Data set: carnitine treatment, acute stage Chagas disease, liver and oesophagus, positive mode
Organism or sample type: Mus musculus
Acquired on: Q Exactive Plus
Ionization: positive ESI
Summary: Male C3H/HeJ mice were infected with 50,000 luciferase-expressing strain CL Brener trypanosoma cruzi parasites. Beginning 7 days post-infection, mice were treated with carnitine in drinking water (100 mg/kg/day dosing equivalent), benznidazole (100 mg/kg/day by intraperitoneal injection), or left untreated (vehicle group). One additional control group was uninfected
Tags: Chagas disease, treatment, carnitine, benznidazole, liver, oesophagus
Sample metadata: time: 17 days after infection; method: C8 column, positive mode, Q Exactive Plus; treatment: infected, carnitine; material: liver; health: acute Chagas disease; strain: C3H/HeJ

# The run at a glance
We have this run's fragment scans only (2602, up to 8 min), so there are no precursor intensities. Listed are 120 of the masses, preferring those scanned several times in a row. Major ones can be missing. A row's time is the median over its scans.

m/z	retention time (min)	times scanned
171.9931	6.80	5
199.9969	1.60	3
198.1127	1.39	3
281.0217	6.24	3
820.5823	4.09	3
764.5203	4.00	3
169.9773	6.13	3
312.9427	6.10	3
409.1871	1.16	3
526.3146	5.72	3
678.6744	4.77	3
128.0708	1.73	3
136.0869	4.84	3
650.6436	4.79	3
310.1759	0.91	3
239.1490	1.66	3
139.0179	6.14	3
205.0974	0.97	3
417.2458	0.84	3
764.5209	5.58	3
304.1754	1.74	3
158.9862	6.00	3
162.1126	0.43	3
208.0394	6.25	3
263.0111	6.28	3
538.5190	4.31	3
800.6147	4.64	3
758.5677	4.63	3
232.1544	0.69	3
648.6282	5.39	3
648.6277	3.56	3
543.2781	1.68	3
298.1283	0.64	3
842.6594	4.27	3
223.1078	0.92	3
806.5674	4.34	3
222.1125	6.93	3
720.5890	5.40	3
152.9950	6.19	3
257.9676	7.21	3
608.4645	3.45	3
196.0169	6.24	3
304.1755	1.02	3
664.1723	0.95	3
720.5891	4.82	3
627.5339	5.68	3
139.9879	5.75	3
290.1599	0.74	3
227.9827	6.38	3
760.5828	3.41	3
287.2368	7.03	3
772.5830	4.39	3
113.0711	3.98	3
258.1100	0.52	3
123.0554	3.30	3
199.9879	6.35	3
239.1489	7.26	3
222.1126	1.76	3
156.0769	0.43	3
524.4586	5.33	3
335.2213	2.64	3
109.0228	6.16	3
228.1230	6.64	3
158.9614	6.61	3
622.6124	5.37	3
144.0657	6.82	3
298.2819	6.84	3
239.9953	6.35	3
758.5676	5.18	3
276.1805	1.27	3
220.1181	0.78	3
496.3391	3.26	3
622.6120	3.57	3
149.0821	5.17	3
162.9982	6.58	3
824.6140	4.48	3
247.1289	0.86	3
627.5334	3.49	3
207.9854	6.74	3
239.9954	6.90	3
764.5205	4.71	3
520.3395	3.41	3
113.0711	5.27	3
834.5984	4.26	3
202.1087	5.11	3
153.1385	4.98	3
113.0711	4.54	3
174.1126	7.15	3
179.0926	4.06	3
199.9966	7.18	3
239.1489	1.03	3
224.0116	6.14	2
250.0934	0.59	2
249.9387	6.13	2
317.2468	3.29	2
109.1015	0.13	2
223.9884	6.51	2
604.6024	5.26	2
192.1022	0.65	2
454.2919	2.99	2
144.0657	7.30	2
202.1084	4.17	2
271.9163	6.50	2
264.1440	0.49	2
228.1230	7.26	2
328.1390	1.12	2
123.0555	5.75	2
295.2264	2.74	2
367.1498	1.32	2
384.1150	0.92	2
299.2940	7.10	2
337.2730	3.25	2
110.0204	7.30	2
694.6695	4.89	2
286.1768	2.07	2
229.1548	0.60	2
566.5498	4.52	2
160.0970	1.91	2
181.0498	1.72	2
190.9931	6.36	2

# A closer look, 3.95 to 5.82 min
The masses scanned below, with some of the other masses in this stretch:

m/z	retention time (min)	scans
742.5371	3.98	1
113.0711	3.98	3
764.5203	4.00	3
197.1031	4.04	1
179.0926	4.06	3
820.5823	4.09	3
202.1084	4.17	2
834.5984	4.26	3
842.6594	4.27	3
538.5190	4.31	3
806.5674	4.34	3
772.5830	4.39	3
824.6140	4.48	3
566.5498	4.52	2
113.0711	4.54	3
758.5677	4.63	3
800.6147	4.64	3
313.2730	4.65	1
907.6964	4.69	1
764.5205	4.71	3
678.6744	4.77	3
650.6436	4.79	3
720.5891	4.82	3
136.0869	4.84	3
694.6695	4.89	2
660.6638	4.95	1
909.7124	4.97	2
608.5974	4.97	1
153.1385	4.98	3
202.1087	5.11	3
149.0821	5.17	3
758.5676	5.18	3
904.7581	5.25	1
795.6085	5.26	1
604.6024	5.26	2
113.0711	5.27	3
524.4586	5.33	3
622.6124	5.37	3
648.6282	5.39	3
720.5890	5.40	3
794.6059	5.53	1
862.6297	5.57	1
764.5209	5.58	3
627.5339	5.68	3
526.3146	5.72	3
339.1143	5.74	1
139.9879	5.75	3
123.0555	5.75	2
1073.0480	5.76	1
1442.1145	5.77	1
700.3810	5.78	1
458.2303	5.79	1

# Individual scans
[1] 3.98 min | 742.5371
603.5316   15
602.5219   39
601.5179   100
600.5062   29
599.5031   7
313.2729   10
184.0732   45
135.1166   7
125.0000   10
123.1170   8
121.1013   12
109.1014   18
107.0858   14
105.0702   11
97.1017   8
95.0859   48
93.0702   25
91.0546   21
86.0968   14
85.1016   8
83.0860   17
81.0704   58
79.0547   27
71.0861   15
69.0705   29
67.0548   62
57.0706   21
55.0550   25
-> The ion is C39H78NNaO8P+. Likely class: Glycerophospholipids. This ion alone may not settle the call.
Fragment ions: 55.0550 C4H7+; 57.0706 C4H9+; 67.0548 C5H7+; 69.0705 C5H9+; 71.0861 C5H11+; 79.0547 C6H7+; 81.0704 C6H9+; 83.0860 C6H11+; 85.1016 C6H13+; 86.0968 C5H12N+; 91.0546 C7H7+; 93.0702 C7H9+; 95.0859 C7H11+; 97.1017 C7H13+; 105.0702 C8H9+; 107.0858 C8H11+; 109.1014 C8H13+; 121.1013 C9H13+; 123.1170 C9H15+; 135.1166 C10H15+; 313.2729 C19H37O3+; 601.5179 C37H70NaO4+; 603.5316 C37H72NaO4+

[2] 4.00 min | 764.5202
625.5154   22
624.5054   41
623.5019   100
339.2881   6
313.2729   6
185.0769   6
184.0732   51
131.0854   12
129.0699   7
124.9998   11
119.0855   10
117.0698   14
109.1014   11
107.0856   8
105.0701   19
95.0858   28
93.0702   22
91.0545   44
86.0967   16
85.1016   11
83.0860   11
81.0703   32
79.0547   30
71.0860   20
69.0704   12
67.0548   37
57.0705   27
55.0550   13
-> The ion is C41H76NNaO8P+. Likely class: Glycerophospholipids. This ion alone may not settle the call.
Fragment ions: 55.0550 C4H7+; 57.0705 C4H9+; 67.0548 C5H7+; 69.0704 C5H9+; 71.0860 C5H11+; 79.0547 C6H7+; 81.0703 C6H9+; 83.0860 C6H11+; 85.1016 C6H13+; 86.0967 C5H12N+; 91.0545 C7H7+; 93.0702 C7H9+; 95.0858 C7H11+; 105.0701 C8H9+; 107.0856 C8H11+; 109.1014 C8H13+; 117.0698 C9H9+; 119.0855 C9H11+; 129.0699 C10H9+; 131.0854 C10H11+; 313.2729 C19H37O3+; 339.2881 C19H40NaO3+; 623.5019 C39H68NaO4+

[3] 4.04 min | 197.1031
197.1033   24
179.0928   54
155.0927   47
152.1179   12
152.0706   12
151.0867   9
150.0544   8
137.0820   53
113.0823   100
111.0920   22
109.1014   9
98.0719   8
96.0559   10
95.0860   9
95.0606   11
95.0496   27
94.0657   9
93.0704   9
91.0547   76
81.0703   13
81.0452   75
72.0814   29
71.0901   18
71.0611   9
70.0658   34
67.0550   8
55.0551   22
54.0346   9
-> Tentative composition C8H13N4O2+.
Fragment ions: 54.0346 C3H4N+; 55.0551 C4H7+; 67.0550 C5H7+; 70.0658 C4H8N+; 71.0611 C3H7N2+; 72.0814 C4H10N+; 81.0452 C4H5N2+; 81.0703 C6H9+; 94.0657 C6H8N+; 95.0496 C6H7O+; 95.0606 C5H7N2+; 98.0719 C4H8N3+ (C4H5NO2 lost); 111.0920 C6H11N2+ (C2H2N2O2 lost); 113.0823 C4H9N4+ (C4H4O2 lost); 137.0820 C6H9N4+ (C2H4O2 lost); 155.0927 C6H11N4O+ (C2H2O lost); 179.0928 C8H11N4O+ (H2O lost); 197.1033 C8H13N4O2+ precursor

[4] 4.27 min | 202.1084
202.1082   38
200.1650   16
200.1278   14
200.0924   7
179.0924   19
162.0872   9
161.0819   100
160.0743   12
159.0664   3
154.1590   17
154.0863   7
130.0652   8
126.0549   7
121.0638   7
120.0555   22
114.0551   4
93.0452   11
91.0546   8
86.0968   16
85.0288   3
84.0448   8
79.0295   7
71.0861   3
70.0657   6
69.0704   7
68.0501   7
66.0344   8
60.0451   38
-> The ion is C10H12N5+.
Fragment ions: 66.0344 C4H4N+; 68.0501 C4H6N+; 69.0704 C5H9+; 70.0657 C4H8N+; 79.0295 C4H3N2+; 91.0546 C7H7+; 93.0452 C5H5N2+; 120.0555 C6H6N3+ (C4H6N2 lost); 160.0743 C8H8N4+•; 161.0819 C8H9N4+ (C2H3N lost); 202.1082 C10H12N5+ precursor

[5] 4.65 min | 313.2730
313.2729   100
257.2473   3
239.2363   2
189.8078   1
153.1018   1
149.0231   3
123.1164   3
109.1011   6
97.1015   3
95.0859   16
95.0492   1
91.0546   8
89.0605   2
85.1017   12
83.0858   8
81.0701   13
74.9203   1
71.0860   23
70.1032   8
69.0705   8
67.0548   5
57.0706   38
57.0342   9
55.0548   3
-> Tentatively the lipid MG 16:0 (C19H38O4, [M+H-H2O]+).
Fragment ions: 55.0548 C4H7+; 57.0342 C3H5O+; 57.0706 C4H9+; 67.0548 C5H7+; 69.0705 C5H9+; 71.0860 C5H11+; 81.0701 C6H9+; 83.0858 C6H11+; 85.1017 C6H13+; 91.0546 C7H7+; 95.0859 C7H11+; 97.1015 C7H13+; 109.1011 C8H13+; 123.1164 C9H15+; 239.2363 C16H31O+ (C3H6O2 lost); 257.2473 C16H33O2+ (C3H4O lost); 313.2729 C19H37O3+ precursor

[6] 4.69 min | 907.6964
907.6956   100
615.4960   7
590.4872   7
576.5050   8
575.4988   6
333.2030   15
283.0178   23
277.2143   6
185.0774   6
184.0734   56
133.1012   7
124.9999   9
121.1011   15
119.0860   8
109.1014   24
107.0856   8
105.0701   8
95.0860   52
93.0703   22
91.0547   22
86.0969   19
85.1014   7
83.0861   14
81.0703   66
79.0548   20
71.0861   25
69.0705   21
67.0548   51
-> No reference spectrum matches. No confident formula. Small ions: 133.1012 C10H13+, 121.1011 C9H13+, 119.0860 C9H11+, 109.1014 C8H13+, 107.0856 C8H11+, 105.0701 C8H9+, 95.0860 C7H11+, 93.0703 C7H9+, 91.0547 C7H7+, 86.0969 C5H12N+, 85.1014 C6H13+, 83.0861 C6H11+, 81.0703 C6H9+, 79.0548 C6H7+, 71.0861 C5H11+, 69.0705 C5H9+, 67.0548 C5H7+. Commonly read as 91.0547 (benzyl or tropylium), though other structures fit.

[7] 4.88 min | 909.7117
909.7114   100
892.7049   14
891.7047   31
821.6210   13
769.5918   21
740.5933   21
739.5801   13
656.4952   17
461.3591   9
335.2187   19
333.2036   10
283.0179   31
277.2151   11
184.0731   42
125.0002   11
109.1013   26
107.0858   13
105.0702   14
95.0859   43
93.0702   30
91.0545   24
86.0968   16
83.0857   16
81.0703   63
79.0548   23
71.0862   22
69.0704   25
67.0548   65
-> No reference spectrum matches. No confident formula. Neutral losses: H2O to 891.7047. Small ions: 109.1013 C8H13+, 107.0858 C8H11+, 105.0702 C8H9+, 95.0859 C7H11+, 93.0702 C7H9+, 91.0545 C7H7+, 86.0968 C5H12N+, 83.0857 C6H11+, 81.0703 C6H9+, 79.0548 C6H7+, 71.0862 C5H11+, 69.0704 C5H9+, 67.0548 C5H7+. Commonly read as 91.0545 (benzyl or tropylium), though other structures fit.

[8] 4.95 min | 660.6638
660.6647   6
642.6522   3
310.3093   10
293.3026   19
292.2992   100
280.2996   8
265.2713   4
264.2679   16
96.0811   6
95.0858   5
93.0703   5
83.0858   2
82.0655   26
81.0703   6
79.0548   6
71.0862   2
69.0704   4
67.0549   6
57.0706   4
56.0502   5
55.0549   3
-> The ion is C44H86NO2+. Likely class: Sphingolipids.
Fragment ions: 56.0502 C3H6N+; 57.0706 C4H9+; 67.0549 C5H7+; 79.0548 C6H7+; 81.0703 C6H9+; 82.0655 C5H8N+; 93.0703 C7H9+; 95.0858 C7H11+; 96.0811 C6H10N+; 264.2679 C18H34N+; 280.2996 C19H38N+; 292.2992 C20H38N+; 660.6647 C44H86NO2+ precursor

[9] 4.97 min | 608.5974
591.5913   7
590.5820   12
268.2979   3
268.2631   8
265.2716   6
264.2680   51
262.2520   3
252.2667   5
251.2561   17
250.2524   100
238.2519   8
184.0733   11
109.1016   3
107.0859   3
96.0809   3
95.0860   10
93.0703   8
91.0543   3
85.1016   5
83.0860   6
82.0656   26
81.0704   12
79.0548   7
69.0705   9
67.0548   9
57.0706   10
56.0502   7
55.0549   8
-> C39H78NO3+; most likely C39H77NO3 as [M+H]+. No structure assigned. Likely class: Sphingolipids.
Fragment ions: 55.0549 C4H7+; 56.0502 C3H6N+; 57.0706 C4H9+; 67.0548 C5H7+; 69.0705 C5H9+; 79.0548 C6H7+; 81.0704 C6H9+; 82.0656 C5H8N+; 83.0860 C6H11+; 85.1016 C6H13+; 93.0703 C7H9+; 95.0860 C7H11+; 250.2524 C17H32N+; 264.2680 C18H34N+; 268.2631 C17H34NO+

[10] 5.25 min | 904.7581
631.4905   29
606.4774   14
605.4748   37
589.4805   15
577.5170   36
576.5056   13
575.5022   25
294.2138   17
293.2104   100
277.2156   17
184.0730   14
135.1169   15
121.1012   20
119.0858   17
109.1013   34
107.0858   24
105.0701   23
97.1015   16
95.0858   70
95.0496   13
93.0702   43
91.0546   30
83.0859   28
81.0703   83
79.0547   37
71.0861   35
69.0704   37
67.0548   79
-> Tentative composition C55H102NO8+.
Fragment ions: 67.0548 C5H7+; 69.0704 C5H9+; 71.0861 C5H11+; 79.0547 C6H7+; 81.0703 C6H9+; 83.0859 C6H11+; 91.0546 C7H7+; 93.0702 C7H9+; 95.0496 C6H7O+; 95.0858 C7H11+; 97.1015 C7H13+; 105.0701 C8H9+; 107.0858 C8H11+; 109.1013 C8H13+; 119.0858 C9H11+; 121.1012 C9H13+; 135.1169 C10H15+; 277.2156 C18H29O2+; 293.2104 C18H29O3+; 575.5022 C37H67O4+

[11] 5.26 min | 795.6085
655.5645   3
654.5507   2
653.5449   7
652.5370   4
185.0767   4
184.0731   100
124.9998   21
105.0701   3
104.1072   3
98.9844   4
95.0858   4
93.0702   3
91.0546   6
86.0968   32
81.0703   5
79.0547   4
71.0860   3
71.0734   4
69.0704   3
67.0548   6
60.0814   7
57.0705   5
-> Probably PC O-38:5, C46H84NO7P, as [M+H]+. The selected precursor is its M+1 isotope peak.

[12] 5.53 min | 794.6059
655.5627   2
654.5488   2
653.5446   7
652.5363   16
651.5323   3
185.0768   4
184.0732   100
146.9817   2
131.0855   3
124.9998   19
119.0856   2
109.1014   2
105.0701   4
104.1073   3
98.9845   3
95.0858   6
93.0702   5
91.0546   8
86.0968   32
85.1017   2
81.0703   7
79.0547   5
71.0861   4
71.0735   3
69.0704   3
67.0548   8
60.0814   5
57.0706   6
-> Lipid PC O-38:5 (C46H84NO7P, [M+H]+); chains and positions are not fixed.
Fragment ions: 57.0706 C4H9+; 60.0814 C3H10N+; 67.0548 C5H7+; 71.0861 C5H11+; 79.0547 C6H7+; 81.0703 C6H9+; 86.0968 C5H12N+; 91.0546 C7H7+; 93.0702 C7H9+; 95.0858 C7H11+; 124.9998 C2H6O4P+; 184.0732 C5H15NO4P+

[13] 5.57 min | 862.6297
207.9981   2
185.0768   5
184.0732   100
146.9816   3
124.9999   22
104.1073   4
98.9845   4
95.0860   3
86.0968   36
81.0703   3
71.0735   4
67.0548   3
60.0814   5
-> C50H89NO8P+; most likely C50H88NO8P as [M+H]+. No structure assigned.
Fragment ions: 60.0814 C3H10N+; 86.0968 C5H12N+; 98.9845 H4O4P+; 124.9999 C2H6O4P+; 184.0732 C5H15NO4P+

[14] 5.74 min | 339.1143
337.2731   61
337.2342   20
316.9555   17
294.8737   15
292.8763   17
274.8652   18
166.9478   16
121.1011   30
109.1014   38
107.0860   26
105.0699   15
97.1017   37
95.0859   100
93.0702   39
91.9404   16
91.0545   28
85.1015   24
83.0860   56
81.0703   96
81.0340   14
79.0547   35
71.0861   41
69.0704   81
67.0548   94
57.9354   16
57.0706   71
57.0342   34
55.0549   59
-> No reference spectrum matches. Candidate ion formulas, none certain: C20H20O3P+, score 0.50; C21H20ClO2+, score 0.46. Small ions: 121.1011 C9H13+, 109.1014 C8H13+, 107.0860 C8H11+, 105.0699 C8H9+, 97.1017 C7H13+, 95.0859 C7H11+, 93.0702 C7H9+, 91.0545 C7H7+, 85.1015 C6H13+, 83.0860 C6H11+, 81.0703 C6H9+, 81.0340 C5H5O+, 79.0547 C6H7+, 71.0861 C5H11+, 69.0704 C5H9+, 67.0548 C5H7+, 57.0706 C4H9+, 57.0342 C3H5O+, 55.0549 C4H7+. Commonly read as 91.0545 (benzyl or tropylium), though other structures fit.

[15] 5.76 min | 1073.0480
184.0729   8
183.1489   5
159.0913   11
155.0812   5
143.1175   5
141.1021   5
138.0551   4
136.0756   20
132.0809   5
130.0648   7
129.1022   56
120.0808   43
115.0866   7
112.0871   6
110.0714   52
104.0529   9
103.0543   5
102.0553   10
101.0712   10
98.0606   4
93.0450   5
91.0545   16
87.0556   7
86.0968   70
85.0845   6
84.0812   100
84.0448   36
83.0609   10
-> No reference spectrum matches. No confident formula. Small ions: 159.0913 C10H11N2+, 132.0809 C9H10N+, 130.0648 C9H8N+, 120.0808 C8H10N+, 115.0866 C5H11N2O+, 112.0871 C5H10N3+, 110.0714 C5H8N3+, 102.0553 C4H8NO2+, 101.0712 C4H9N2O+, 91.0545 C7H7+, 87.0556 C3H7N2O+, 86.0968 C5H12N+, 84.0812 C5H10N+, 84.0448 C4H6NO+, 83.0609 C4H7N2+. Commonly read as 120.0808 (phenylalanine immonium), 110.0714 (histidine immonium), 91.0545 (benzyl or tropylium), though other structures fit.

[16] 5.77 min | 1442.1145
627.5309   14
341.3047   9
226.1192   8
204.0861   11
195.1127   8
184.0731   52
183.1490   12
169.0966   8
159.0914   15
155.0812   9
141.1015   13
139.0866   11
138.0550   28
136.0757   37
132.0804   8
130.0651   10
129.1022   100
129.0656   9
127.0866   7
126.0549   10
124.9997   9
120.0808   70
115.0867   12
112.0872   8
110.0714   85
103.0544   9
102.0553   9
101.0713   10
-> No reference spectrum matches. No confident formula. Small ions: 159.0914 C10H11N2+, 132.0804 C9H10N+, 130.0651 C9H8N+, 129.0656 C5H9N2O2+, 120.0808 C8H10N+, 115.0867 C5H11N2O+, 112.0872 C5H10N3+, 110.0714 C5H8N3+, 103.0544 C8H7+, 102.0553 C4H8NO2+, 101.0713 C4H9N2O+. Commonly read as 120.0808 (phenylalanine immonium), 110.0714 (histidine immonium), though other structures fit.

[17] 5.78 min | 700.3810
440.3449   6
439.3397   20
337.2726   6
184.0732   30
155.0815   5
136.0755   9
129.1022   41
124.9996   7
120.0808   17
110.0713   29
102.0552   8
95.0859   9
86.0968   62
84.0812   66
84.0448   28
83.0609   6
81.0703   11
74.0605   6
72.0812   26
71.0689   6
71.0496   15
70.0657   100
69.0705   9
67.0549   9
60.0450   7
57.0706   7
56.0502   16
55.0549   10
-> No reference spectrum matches. No confident formula. Small ions: 120.0808 C8H10N+, 110.0713 C5H8N3+, 102.0552 C4H8NO2+, 95.0859 C7H11+, 86.0968 C5H12N+, 84.0812 C5H10N+, 84.0448 C4H6NO+, 83.0609 C4H7N2+, 81.0703 C6H9+, 74.0605 C3H8NO+, 72.0812 C4H10N+, 71.0496 C4H7O+, 70.0657 C4H8N+, 69.0705 C5H9+, 67.0549 C5H7+, 60.0450 C2H6NO+, 57.0706 C4H9+, 56.0502 C3H6N+, 55.0549 C4H7+. Commonly read as 120.0808 (phenylalanine immonium), 110.0713 (histidine immonium), 84.0812 (lysine or pipecolate immonium), though other structures fit.

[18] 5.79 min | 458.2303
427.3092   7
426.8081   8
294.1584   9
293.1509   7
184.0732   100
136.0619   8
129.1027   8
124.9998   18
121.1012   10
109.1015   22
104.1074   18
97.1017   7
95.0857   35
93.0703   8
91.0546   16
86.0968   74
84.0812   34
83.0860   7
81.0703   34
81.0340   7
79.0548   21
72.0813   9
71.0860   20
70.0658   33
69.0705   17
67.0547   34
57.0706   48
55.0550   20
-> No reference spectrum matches. Candidate ion formulas, none certain: C22H37NO7P+, score 0.37; C29H32NO4+, score 0.09. Small ions: 129.1027 C6H13N2O+, 121.1012 C9H13+, 109.1015 C8H13+, 104.1074 C5H14NO+, 97.1017 C7H13+, 95.0857 C7H11+, 93.0703 C7H9+, 91.0546 C7H7+, 86.0968 C5H12N+, 84.0812 C5H10N+, 83.0860 C6H11+, 81.0703 C6H9+, 81.0340 C5H5O+, 79.0548 C6H7+, 72.0813 C4H10N+, 71.0860 C5H11+, 70.0658 C4H8N+, 69.0705 C5H9+, 67.0547 C5H7+, 57.0706 C4H9+, 55.0550 C4H7+. Commonly read as 104.1074 (choline), 91.0546 (benzyl or tropylium), 84.0812 (lysine or pipecolate immonium), though other structures fit.

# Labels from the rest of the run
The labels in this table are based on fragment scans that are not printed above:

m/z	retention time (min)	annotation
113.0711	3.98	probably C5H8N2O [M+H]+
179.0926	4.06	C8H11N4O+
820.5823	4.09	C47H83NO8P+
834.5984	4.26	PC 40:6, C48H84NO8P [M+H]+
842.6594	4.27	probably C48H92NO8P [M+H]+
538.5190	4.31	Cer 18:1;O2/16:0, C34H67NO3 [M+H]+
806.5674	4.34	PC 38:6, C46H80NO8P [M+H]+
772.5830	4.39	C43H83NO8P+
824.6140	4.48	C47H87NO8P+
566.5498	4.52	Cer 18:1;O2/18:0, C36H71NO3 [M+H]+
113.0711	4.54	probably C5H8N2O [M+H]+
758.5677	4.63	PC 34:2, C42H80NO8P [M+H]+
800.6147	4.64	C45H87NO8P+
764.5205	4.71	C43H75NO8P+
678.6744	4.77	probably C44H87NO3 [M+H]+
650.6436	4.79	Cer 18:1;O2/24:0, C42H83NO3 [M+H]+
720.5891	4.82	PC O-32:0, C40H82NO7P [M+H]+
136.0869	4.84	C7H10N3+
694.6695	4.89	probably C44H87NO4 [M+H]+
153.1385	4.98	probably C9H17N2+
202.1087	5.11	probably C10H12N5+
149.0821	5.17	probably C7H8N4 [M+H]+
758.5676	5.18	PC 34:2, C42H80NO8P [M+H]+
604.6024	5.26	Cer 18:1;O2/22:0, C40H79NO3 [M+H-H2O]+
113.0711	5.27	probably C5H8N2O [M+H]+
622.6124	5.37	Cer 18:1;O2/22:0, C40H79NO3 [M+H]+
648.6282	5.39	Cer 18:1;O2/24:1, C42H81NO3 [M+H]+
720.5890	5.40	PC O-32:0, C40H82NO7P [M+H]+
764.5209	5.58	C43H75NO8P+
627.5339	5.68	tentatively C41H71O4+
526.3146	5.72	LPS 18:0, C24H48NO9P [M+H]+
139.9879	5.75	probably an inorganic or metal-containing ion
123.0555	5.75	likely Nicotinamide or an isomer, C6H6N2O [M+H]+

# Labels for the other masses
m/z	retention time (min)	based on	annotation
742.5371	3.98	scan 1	probably C39H78NNaO8P+
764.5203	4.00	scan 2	probably C41H76NNaO8P+
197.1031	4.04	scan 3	tentatively C8H13N4O2+
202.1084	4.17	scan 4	C10H12N5+
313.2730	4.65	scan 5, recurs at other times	tentatively MG 16:0, C19H38O4 [M+H-H2O]+ (perhaps background, or a peak's tail)
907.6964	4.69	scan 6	unassigned
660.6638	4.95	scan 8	C44H86NO2+
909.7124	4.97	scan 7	unassigned
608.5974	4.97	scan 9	probably C39H77NO3 [M+H]+
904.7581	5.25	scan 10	tentatively C55H102NO8+
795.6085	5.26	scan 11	perhaps an isotope peak of C46H85NO7P+
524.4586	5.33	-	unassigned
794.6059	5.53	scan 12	PC O-38:5, C46H84NO7P [M+H]+
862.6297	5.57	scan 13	probably C50H88NO8P [M+H]+
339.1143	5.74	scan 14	unassigned
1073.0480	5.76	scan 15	unassigned
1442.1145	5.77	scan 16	unassigned
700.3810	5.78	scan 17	unassigned
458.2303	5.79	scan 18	unassigned